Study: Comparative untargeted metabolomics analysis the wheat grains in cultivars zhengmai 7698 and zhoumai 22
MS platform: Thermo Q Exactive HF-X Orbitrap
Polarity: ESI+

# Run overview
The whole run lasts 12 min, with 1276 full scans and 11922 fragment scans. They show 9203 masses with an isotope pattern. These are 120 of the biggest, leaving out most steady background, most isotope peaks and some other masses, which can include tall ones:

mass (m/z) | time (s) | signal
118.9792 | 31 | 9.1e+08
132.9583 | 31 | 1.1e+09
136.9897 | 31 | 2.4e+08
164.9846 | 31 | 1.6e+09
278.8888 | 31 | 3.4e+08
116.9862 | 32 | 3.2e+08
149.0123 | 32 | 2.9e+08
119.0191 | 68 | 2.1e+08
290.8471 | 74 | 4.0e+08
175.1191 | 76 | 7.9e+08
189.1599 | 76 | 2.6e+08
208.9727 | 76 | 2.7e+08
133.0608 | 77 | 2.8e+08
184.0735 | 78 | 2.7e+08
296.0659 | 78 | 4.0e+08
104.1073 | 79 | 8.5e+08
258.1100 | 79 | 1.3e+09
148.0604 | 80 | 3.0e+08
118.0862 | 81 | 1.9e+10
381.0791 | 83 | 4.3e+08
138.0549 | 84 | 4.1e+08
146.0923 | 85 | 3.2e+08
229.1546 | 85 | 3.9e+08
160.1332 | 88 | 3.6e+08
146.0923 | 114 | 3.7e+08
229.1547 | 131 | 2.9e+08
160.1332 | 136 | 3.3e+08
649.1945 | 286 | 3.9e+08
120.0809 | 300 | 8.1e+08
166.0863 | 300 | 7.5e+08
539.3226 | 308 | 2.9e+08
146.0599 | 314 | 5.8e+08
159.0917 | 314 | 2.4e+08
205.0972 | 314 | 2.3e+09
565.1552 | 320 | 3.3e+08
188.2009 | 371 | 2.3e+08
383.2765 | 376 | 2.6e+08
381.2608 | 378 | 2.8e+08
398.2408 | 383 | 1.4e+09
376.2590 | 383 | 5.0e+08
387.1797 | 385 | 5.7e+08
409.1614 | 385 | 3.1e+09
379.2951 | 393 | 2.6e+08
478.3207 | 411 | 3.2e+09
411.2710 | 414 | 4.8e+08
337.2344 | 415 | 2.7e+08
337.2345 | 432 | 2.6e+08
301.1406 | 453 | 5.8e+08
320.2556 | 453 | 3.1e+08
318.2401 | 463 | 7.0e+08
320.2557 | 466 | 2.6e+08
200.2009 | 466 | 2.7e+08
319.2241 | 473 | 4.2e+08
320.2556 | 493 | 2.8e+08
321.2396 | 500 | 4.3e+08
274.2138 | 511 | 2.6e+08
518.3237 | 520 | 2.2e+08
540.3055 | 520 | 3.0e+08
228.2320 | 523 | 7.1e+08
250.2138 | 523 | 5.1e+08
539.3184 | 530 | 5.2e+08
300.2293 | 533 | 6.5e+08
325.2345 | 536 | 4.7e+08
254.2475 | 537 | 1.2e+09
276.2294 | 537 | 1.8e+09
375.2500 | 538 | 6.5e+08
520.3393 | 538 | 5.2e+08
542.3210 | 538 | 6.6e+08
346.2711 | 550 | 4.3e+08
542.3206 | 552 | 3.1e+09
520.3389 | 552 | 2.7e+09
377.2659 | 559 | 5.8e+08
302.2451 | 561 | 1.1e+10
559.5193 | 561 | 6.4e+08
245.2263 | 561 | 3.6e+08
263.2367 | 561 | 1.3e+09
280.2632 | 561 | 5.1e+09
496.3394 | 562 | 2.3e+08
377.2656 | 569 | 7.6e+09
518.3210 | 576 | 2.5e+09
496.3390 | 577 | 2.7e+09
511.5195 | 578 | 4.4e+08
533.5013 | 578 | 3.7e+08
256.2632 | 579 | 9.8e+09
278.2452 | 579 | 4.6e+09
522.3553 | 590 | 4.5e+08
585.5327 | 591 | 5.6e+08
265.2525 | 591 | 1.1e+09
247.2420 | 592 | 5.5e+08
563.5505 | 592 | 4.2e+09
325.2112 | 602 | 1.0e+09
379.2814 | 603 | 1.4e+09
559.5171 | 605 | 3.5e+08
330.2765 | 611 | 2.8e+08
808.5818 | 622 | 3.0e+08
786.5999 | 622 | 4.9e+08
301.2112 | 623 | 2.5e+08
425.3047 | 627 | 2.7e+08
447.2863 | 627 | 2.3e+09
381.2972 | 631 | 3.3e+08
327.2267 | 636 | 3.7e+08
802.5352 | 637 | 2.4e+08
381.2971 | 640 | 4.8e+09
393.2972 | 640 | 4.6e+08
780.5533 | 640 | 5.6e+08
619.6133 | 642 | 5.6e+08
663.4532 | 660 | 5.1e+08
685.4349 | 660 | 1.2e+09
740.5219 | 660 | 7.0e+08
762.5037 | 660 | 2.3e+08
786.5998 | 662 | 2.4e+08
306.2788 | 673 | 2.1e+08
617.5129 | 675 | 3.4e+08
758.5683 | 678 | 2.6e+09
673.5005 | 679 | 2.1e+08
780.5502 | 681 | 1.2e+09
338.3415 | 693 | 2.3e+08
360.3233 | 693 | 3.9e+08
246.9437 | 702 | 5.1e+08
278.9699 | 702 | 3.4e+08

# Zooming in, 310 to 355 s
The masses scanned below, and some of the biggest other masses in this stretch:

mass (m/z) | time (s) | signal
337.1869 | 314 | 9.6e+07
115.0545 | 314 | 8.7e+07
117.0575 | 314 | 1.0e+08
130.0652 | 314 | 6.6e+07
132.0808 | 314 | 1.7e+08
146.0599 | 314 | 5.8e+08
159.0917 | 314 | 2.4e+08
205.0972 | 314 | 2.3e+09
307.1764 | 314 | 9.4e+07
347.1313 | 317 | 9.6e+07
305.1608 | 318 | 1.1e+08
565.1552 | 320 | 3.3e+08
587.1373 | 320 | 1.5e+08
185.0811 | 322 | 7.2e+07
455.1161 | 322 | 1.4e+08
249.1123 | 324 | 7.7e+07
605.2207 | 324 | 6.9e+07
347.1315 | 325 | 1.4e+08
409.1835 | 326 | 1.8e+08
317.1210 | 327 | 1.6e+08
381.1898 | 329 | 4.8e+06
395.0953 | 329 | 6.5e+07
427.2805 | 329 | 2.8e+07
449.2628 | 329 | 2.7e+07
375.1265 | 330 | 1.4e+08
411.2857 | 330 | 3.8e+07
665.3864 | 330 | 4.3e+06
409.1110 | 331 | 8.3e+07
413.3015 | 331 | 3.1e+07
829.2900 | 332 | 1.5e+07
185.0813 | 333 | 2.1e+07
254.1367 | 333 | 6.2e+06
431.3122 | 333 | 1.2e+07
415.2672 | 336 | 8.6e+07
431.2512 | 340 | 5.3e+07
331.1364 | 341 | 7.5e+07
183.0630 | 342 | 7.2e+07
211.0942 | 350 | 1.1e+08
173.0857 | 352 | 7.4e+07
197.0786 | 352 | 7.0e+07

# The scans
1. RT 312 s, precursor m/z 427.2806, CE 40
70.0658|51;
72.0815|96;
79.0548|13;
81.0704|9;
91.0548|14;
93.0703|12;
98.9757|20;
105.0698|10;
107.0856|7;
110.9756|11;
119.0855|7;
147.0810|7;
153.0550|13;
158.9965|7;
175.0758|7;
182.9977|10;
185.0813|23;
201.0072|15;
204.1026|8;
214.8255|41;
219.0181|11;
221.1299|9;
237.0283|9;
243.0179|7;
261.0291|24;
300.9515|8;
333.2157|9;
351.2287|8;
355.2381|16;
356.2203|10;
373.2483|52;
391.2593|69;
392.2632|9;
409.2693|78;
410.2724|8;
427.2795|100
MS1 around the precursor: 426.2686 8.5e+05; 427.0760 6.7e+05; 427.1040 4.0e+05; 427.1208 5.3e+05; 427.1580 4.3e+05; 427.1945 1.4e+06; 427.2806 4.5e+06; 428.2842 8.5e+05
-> Best ion formula, uncertain: C22H39N2O6+.
Peak assignments:
70.0658 C4H8N+
72.0815 C4H10N+
79.0548 C6H7+
81.0704 C6H9+
91.0548 C7H7+
93.0703 C7H9+
105.0698 C8H9+
107.0856 C8H11+
119.0855 C9H11+
147.0810 C10H11O+
153.0550 C8H9O3+
175.0758 C11H11O2+
185.0813 C9H13O4+
204.1026 C12H14NO2+
221.1299 C12H17N2O2+
351.2287 C19H31N2O4+
355.2381 C22H31N2O2+
356.2203 C19H32O6+•
373.2483 C22H33N2O3+
391.2593 C22H35N2O4+
409.2693 C22H37N2O5+
427.2795 C22H39N2O6+ precursor

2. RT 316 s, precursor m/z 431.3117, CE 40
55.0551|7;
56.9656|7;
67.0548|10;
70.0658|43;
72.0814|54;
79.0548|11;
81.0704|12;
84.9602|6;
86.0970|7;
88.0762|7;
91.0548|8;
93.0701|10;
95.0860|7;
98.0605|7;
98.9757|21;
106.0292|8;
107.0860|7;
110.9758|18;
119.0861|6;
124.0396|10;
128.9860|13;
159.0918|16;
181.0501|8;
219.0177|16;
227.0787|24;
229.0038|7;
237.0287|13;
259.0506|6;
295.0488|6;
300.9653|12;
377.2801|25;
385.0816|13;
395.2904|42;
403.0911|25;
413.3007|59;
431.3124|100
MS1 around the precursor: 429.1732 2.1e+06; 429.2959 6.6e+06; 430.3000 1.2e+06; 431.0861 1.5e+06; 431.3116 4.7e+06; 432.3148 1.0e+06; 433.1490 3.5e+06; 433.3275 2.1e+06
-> Formula only (level 4): C22H42N2O6, [M+H]+.
Peak assignments:
55.0551 C4H7+
67.0548 C5H7+
70.0658 C4H8N+
72.0814 C4H10N+
79.0548 C6H7+
81.0704 C6H9+
86.0970 C5H12N+
88.0762 C4H10NO+
91.0548 C7H7+
93.0701 C7H9+
95.0860 C7H11+
98.0605 C5H8NO+
106.0292 C6H4NO+
107.0860 C8H11+
119.0861 C9H11+
124.0396 C6H6NO2+
159.0918 C10H11N2+
181.0501 C9H9O4+
227.0787 C10H13NO5+•
377.2801 C22H37N2O3+
395.2904 C22H39N2O4+
413.3007 C22H41N2O5+
431.3124 C22H43N2O6+ precursor

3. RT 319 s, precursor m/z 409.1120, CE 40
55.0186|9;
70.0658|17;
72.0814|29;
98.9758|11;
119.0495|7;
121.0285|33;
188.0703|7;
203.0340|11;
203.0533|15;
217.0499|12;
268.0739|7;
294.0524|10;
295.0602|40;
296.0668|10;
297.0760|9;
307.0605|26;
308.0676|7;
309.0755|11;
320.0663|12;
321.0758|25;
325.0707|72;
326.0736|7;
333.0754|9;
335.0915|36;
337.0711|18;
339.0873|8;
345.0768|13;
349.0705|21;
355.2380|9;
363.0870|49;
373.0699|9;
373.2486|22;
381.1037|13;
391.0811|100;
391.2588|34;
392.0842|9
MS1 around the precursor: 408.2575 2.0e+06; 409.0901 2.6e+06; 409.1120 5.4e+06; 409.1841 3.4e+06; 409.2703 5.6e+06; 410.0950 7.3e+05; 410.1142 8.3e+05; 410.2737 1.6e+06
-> Likely metal adduct ion. The spectrum may be mixed.

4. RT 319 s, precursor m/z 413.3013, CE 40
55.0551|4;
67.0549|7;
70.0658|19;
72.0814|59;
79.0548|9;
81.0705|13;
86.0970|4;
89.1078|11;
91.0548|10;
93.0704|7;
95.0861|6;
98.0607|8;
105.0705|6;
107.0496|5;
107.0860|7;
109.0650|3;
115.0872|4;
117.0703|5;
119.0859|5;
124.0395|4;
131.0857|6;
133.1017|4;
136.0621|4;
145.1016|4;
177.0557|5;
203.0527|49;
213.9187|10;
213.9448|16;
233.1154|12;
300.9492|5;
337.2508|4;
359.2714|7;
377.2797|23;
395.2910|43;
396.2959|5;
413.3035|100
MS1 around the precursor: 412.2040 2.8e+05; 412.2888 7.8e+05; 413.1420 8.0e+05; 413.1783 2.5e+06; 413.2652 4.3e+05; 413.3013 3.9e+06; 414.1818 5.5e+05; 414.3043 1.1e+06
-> Appears at about the same time as scan 2, and the two masses fit one molecule, C22H42N2O6, as [M+H]+ there and [M+H-H2O]+ here. That would make the ion C22H41N2O5+.
Peak assignments:
55.0551 C4H7+
67.0549 C5H7+
70.0658 C4H8N+
72.0814 C4H10N+
79.0548 C6H7+
81.0705 C6H9+
86.0970 C5H12N+
89.1078 C4H13N2+
91.0548 C7H7+
93.0704 C7H9+
95.0861 C7H11+
98.0607 C5H8NO+
105.0705 C8H9+
107.0496 C7H7O+
107.0860 C8H11+
109.0650 C7H9O+
115.0872 C5H11N2O+
117.0703 C9H9+
119.0859 C9H11+
124.0395 C6H6NO2+
131.0857 C10H11+
133.1017 C10H13+
145.1016 C11H13+
177.0557 C10H9O3+
337.2508 C19H33N2O3+
359.2714 C22H35N2O2+
377.2797 C22H37N2O3+
395.2910 C22H39N2O4+
413.3035 C22H41N2O5+ precursor

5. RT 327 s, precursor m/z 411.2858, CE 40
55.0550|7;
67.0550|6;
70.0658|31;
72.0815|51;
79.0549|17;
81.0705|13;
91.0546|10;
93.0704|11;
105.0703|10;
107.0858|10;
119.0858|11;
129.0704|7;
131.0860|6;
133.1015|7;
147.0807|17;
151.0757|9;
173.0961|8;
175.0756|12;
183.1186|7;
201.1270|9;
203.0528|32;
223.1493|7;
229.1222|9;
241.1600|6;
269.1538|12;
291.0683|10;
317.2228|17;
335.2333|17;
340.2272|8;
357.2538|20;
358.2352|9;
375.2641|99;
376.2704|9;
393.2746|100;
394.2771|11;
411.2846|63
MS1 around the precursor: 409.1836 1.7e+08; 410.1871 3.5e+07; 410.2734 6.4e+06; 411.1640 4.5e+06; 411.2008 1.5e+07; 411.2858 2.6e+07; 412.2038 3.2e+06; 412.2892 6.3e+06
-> Composition C22H39N2O5+; not identified further.
Peak assignments:
55.0550 C4H7+
67.0550 C5H7+
70.0658 C4H8N+
72.0815 C4H10N+
79.0549 C6H7+
81.0705 C6H9+
91.0546 C7H7+
93.0704 C7H9+
105.0703 C8H9+
107.0858 C8H11+
119.0858 C9H11+
129.0704 C10H9+
131.0860 C10H11+
133.1015 C10H13+
147.0807 C10H11O+
151.0757 C9H11O2+
173.0961 C12H13O+
175.0756 C11H11O2+
223.1493 C17H19+
317.2228 C19H29N2O2+
335.2333 C19H31N2O3+
340.2272 C22H30NO2+
357.2538 C22H33N2O2+
375.2641 C22H35N2O3+
393.2746 C22H37N2O4+
411.2846 C22H39N2O5+ precursor

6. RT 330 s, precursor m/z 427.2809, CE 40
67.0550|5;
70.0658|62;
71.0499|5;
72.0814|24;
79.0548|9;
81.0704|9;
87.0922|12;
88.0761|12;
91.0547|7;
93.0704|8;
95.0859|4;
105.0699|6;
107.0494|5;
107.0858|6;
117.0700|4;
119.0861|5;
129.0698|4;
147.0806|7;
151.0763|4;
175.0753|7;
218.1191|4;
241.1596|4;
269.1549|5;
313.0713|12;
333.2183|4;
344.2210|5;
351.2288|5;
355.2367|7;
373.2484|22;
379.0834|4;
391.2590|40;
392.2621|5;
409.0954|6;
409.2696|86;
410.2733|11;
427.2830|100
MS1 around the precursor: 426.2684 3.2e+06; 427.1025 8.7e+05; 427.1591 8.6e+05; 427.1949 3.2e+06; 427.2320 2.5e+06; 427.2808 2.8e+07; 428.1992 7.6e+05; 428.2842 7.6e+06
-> Likely formula C22H38N2O6 ([M+H]+, ion C22H39N2O6+).
Peak assignments:
67.0550 C5H7+
70.0658 C4H8N+
71.0499 C4H7O+
72.0814 C4H10N+
79.0548 C6H7+
81.0704 C6H9+
87.0922 C4H11N2+
88.0761 C4H10NO+
91.0547 C7H7+
93.0704 C7H9+
95.0859 C7H11+
105.0699 C8H9+
107.0494 C7H7O+
107.0858 C8H11+
117.0700 C9H9+
119.0861 C9H11+
129.0698 C10H9+
147.0806 C10H11O+
151.0763 C9H11O2+
175.0753 C11H11O2+
218.1191 C13H16NO2+
333.2183 C19H29N2O3+
351.2288 C19H31N2O4+
373.2484 C22H33N2O3+
391.2590 C22H35N2O4+
409.2696 C22H37N2O5+
427.2830 C22H39N2O6+ precursor

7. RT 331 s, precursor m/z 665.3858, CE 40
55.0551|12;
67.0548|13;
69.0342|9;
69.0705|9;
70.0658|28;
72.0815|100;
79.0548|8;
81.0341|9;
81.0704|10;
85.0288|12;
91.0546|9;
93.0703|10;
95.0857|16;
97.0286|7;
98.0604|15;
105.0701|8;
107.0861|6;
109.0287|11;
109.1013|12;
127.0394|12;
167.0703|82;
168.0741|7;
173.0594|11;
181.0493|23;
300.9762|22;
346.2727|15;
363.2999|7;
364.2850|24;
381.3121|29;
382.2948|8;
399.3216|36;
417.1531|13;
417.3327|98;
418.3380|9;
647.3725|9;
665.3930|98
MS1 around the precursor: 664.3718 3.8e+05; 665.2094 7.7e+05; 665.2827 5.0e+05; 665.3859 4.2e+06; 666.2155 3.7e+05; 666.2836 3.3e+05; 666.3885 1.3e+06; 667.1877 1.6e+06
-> Small ions: 127.0394 C6H7O3+, 109.1013 C8H13+, 109.0287 C6H5O2+, 107.0861 C8H11+, 105.0701 C8H9+, 98.0604 C5H8NO+, 97.0286 C5H5O2+, 95.0857 C7H11+, 93.0703 C7H9+, 91.0546 C7H7+, 85.0288 C4H5O2+, 81.0704 C6H9+, 81.0341 C5H5O+, 79.0548 C6H7+, 72.0815 C4H10N+, 70.0658 C4H8N+, 69.0705 C5H9+, 69.0342 C4H5O+, 67.0548 C5H7+, 55.0551 C4H7+. Commonly read as 70.0658 (proline immonium), though other structures fit. No confident formula. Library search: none.

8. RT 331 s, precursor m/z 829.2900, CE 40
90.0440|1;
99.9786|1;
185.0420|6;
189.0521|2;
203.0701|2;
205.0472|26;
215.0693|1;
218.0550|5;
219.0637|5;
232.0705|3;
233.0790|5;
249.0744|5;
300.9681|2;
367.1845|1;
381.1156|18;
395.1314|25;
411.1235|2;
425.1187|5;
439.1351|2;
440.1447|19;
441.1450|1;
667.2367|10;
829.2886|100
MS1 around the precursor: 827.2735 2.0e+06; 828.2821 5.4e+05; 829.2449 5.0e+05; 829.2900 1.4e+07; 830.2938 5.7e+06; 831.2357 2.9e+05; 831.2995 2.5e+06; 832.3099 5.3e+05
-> Likely formula C39H50O18 ([M+Na]+, ion C39H50NaO18+).
Chance of each structure for C39H50O18 [M+Na]+:
COc1cc(C2OCC3C(c4cc(OC)c(OC(CO)C(O)c5cc(OC)c(OC6OC(CO)C(O)C(O)C6O)c(OC)c5)c(OC)c4)OCC23)cc(OC)c1O: 19%
COc1cc(C2OCC3C(c4cc(OC)c(OC(CO)C(O)c5ccc(OC)c(OC6OC(CO)C(O)C(O)C6O)c5OC)c(OC)c4)OCC23)cc(OC)c1O (in silico): 7%
not listed: 74%
Peak assignments:
185.0420 C6H10NaO5+
189.0521 C9H10NaO3+
203.0701 C12H11O3+
205.0472 C9H10NaO4+
215.0693 C11H12NaO3+
218.0550 C10H11NaO4+•
219.0637 C10H12NaO4+
232.0705 C11H13NaO4+•
233.0790 C11H14NaO4+
249.0744 C11H14NaO5+
381.1156 C16H22NaO9+
395.1314 C17H24NaO9+
411.1235 C26H19O5+
425.1187 C30H17O3+
439.1351 C31H19O3+
440.1447 C22H25NaO8+•
441.1450 C13H29O16+
667.2367 C33H40NaO13+
829.2886 C39H50NaO18+ precursor

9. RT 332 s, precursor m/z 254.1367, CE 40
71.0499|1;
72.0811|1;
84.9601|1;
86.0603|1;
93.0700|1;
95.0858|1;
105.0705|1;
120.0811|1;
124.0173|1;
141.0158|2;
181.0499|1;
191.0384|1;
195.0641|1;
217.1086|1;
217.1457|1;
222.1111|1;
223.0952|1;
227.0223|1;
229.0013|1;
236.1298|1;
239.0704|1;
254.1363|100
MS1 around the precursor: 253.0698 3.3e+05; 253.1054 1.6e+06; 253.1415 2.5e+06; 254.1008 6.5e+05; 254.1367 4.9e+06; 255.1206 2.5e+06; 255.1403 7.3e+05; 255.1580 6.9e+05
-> Composition C11H21NNaO4+; not identified further. Another ion of the same compound would help confirm this.
Peak assignments:
71.0499 C4H7O+
72.0811 C4H10N+
86.0603 C4H8NO+
93.0700 C7H9+
95.0858 C7H11+
105.0705 C8H9+
120.0811 C8H10N+
141.0158 C4H6NaO4+
195.0641 C8H12NaO4+
222.1111 C10H17NNaO3+
223.0952 C10H16NaO4+
254.1363 C11H21NNaO4+ precursor

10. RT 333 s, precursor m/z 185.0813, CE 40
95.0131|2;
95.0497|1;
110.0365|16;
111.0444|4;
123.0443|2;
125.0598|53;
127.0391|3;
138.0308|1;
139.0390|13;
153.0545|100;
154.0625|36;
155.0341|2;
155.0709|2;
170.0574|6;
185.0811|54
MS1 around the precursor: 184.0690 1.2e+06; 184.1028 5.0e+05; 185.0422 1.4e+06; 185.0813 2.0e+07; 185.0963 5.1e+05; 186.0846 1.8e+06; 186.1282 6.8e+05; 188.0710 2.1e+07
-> C9H12O4, seen as [M+H]+. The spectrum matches 3,4,5-Trimethoxyphenol, COc1cc(O)cc(OC)c1OC (MSI level 2).
Peak assignments:
110.0365 C6H6O2+•
111.0444 C6H7O2+
123.0443 C7H7O2+
125.0598 C7H9O2+
127.0391 C6H7O3+
139.0390 C7H7O3+
153.0545 C8H9O3+
154.0625 C8H10O3+•
155.0341 C7H7O4+
155.0709 C8H11O3+
185.0811 C9H13O4+ precursor

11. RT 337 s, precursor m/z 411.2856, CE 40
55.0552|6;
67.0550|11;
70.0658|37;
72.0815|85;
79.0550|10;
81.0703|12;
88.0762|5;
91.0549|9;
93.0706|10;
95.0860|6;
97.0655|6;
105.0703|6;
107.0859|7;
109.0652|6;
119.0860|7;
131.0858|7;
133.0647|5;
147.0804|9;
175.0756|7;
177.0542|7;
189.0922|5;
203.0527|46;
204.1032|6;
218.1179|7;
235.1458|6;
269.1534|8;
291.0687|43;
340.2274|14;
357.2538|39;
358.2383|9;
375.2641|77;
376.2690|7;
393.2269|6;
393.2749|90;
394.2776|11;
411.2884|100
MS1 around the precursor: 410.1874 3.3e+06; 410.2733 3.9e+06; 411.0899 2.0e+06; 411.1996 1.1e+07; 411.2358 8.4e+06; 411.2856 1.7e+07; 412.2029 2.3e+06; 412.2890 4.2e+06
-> Likely formula C22H38N2O5 ([M+H]+, ion C22H39N2O5+).
Peak assignments:
55.0552 C4H7+
67.0550 C5H7+
70.0658 C4H8N+
72.0815 C4H10N+
79.0550 C6H7+
81.0703 C6H9+
88.0762 C4H10NO+
91.0549 C7H7+
93.0706 C7H9+
95.0860 C7H11+
97.0655 C6H9O+
105.0703 C8H9+
107.0859 C8H11+
109.0652 C7H9O+
119.0860 C9H11+
131.0858 C10H11+
133.0647 C9H9O+
147.0804 C10H11O+
175.0756 C11H11O2+
177.0542 C10H9O3+
189.0922 C12H13O2+
204.1032 C12H14NO2+
218.1179 C13H16NO2+
235.1458 C13H19N2O2+
340.2274 C22H30NO2+
357.2538 C22H33N2O2+
358.2383 C22H32NO3+
375.2641 C22H35N2O3+
393.2749 C22H37N2O4+
411.2884 C22H39N2O5+ precursor

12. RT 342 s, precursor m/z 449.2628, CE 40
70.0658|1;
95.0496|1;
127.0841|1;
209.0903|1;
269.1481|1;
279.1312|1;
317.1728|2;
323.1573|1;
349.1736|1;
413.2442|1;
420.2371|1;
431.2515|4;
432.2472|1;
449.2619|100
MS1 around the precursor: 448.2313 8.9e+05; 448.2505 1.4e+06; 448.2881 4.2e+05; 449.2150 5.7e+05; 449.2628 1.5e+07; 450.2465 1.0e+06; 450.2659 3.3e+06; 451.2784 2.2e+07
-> This mass peaks at the same time as that of scan 6, and together they fit one molecule, C22H38N2O6, as [M+H]+ there and [M+Na]+ here. So this ion is probably C22H38N2NaO6+.
Peak assignments:
70.0658 C4H8N+
95.0496 C6H7O+
127.0841 C4H12N2NaO+
209.0903 C8H14N2NaO3+
269.1481 C11H22N2NaO4+
279.1312 C12H20N2NaO4+
349.1736 C16H26N2NaO5+
420.2371 C21H35NNaO6+
431.2515 C22H36N2NaO5+
449.2619 C22H38N2NaO6+ precursor

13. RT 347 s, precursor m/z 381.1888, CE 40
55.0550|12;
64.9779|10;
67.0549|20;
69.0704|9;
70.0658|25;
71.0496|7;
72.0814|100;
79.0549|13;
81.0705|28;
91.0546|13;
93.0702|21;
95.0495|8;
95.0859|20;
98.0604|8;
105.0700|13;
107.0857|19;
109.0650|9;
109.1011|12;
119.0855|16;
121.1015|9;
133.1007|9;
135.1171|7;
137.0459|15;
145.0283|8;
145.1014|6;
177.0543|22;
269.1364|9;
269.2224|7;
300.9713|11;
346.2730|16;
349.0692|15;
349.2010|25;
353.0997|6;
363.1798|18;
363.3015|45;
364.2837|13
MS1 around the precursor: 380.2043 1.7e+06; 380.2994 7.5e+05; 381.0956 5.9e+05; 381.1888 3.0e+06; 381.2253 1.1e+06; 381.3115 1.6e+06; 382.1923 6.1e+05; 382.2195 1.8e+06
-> Small ions: 145.1014 C11H13+, 135.1171 C10H15+, 121.1015 C9H13+, 119.0855 C9H11+, 109.1011 C8H13+, 109.0650 C7H9O+, 107.0857 C8H11+, 105.0700 C8H9+, 98.0604 C5H8NO+, 95.0859 C7H11+, 95.0495 C6H7O+, 93.0702 C7H9+, 91.0546 C7H7+, 81.0705 C6H9+, 79.0549 C6H7+, 72.0814 C4H10N+, 71.0496 C4H7O+, 70.0658 C4H8N+, 69.0704 C5H9+, 67.0549 C5H7+, 55.0550 C4H7+. Commonly read as 70.0658 (proline immonium), though other structures fit. No confident formula. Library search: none. The spectrum may be mixed.

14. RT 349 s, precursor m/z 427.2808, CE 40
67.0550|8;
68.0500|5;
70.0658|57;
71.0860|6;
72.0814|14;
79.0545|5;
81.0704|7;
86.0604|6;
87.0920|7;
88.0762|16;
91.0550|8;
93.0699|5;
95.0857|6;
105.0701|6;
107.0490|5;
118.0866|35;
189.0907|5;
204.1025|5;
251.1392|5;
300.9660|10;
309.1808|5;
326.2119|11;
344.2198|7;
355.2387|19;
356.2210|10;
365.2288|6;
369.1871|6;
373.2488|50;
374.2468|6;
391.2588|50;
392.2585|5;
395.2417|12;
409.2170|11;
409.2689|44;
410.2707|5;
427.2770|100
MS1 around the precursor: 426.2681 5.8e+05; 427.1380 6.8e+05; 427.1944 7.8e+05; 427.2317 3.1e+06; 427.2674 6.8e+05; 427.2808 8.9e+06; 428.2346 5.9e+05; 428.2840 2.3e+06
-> Candidate ion formulas, none certain: C22H39N2O6+, score 0.59. Top candidate: [M+H]+ of C22H38N2O6. Assuming C22H39N2O6+: assigned product ions: 391.2588 C22H35N2O4+, 373.2488 C22H33N2O3+, 355.2387 C22H31N2O2+, 326.2119 C21H28NO2+, 309.1808 C16H25N2O4+, 251.1392 C13H19N2O3+, 204.1025 C12H14NO2+, 189.0907 C12H13O2+, 118.0866 C5H12NO2+, 107.0490 C7H7O+, 105.0701 C8H9+, 95.0857 C7H11+, 93.0699 C7H9+, 91.0550 C7H7+, 88.0762 C4H10NO+, 87.0920 C4H11N2+, 86.0604 C4H8NO+, 81.0704 C6H9+, 79.0545 C6H7+, 72.0814 C4H10N+, 71.0860 C5H11+, 70.0658 C4H8N+, 68.0500 C4H6N+, 67.0550 C5H7+. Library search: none.

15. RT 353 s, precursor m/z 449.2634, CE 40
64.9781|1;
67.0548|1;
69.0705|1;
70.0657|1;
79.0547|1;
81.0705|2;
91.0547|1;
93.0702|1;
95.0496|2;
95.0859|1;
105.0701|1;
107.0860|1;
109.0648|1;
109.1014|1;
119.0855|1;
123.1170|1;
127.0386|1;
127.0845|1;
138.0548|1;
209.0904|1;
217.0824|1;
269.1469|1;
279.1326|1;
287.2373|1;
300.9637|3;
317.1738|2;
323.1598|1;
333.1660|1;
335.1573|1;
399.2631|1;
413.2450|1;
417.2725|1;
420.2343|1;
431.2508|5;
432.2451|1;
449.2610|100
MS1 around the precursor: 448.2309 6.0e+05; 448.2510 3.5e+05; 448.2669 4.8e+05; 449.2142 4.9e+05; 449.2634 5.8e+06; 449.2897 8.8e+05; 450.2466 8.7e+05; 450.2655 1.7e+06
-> This mass peaks at the same time as that of scan 6, and together they fit one molecule, C22H38N2O6, as [M+H]+ there and [M+Na]+ here. The ion is then C22H38N2NaO6+.
Peak assignments:
67.0548 C5H7+
69.0705 C5H9+
70.0657 C4H8N+
79.0547 C6H7+
81.0705 C6H9+
91.0547 C7H7+
93.0702 C7H9+
95.0496 C6H7O+
95.0859 C7H11+
105.0701 C8H9+
107.0860 C8H11+
109.0648 C7H9O+
109.1014 C8H13+
119.0855 C9H11+
123.1170 C9H15+
127.0386 C6H7O3+
127.0845 C4H12N2NaO+
138.0548 C7H8NO2+
209.0904 C8H14N2NaO3+
217.0824 C8H13N2O5+
269.1469 C11H22N2NaO4+
279.1326 C12H20N2NaO4+
287.2373 C20H31O+
317.1738 C17H26NaO4+
449.2610 C22H38N2NaO6+ precursor

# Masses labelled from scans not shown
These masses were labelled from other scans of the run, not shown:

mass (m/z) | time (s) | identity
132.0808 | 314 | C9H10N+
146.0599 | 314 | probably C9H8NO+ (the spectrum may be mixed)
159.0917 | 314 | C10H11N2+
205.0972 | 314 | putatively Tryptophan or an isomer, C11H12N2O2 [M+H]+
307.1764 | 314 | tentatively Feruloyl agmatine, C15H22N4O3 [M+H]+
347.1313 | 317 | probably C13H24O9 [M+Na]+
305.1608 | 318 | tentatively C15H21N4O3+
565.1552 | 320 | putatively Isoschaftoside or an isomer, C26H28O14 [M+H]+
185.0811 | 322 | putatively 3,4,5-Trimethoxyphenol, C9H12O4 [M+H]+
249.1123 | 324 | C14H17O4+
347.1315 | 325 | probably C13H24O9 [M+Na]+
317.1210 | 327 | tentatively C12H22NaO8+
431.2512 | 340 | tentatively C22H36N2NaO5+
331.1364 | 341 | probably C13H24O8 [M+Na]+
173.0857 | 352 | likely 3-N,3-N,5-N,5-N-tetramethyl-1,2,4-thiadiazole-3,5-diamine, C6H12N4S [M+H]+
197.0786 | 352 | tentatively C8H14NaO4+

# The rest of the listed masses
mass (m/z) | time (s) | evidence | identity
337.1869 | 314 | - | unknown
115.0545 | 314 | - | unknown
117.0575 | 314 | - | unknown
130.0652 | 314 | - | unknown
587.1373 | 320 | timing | probably [M+Na]+ of the molecule that gives 565.1552 (putatively Isoschaftoside or an isomer)
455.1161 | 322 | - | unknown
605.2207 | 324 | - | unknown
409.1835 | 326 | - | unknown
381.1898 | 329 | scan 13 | unknown
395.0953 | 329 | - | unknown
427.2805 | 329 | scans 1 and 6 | probably C22H38N2O6 [M+H]+
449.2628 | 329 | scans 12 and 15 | probably C22H38N2NaO6+
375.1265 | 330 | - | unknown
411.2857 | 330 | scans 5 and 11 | probably C22H38N2O5 [M+H]+
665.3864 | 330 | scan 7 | unknown
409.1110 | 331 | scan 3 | probably a metal adduct ion
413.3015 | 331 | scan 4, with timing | probably [M+H-H2O]+ of the molecule that gives 431.3122 (C22H42N2O6)
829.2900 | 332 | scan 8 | probably C39H50O18 [M+Na]+
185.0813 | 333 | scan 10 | putatively 3,4,5-Trimethoxyphenol, C9H12O4 [M+H]+
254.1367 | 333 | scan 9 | probably C11H21NNaO4+
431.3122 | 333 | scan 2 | probably C22H42N2O6 [M+H]+
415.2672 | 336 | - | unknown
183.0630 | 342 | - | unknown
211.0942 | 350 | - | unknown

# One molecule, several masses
- At 320 s, 2 masses probably come from one molecule, putatively Isoschaftoside or an isomer (C26H28O14): 565.1552 [M+H]+ and 587.1373 [M+Na]+.
- At 333 s, 2 masses probably come from one molecule, C22H42N2O6: 431.3122 [M+H]+ and 413.3015 [M+H-H2O]+.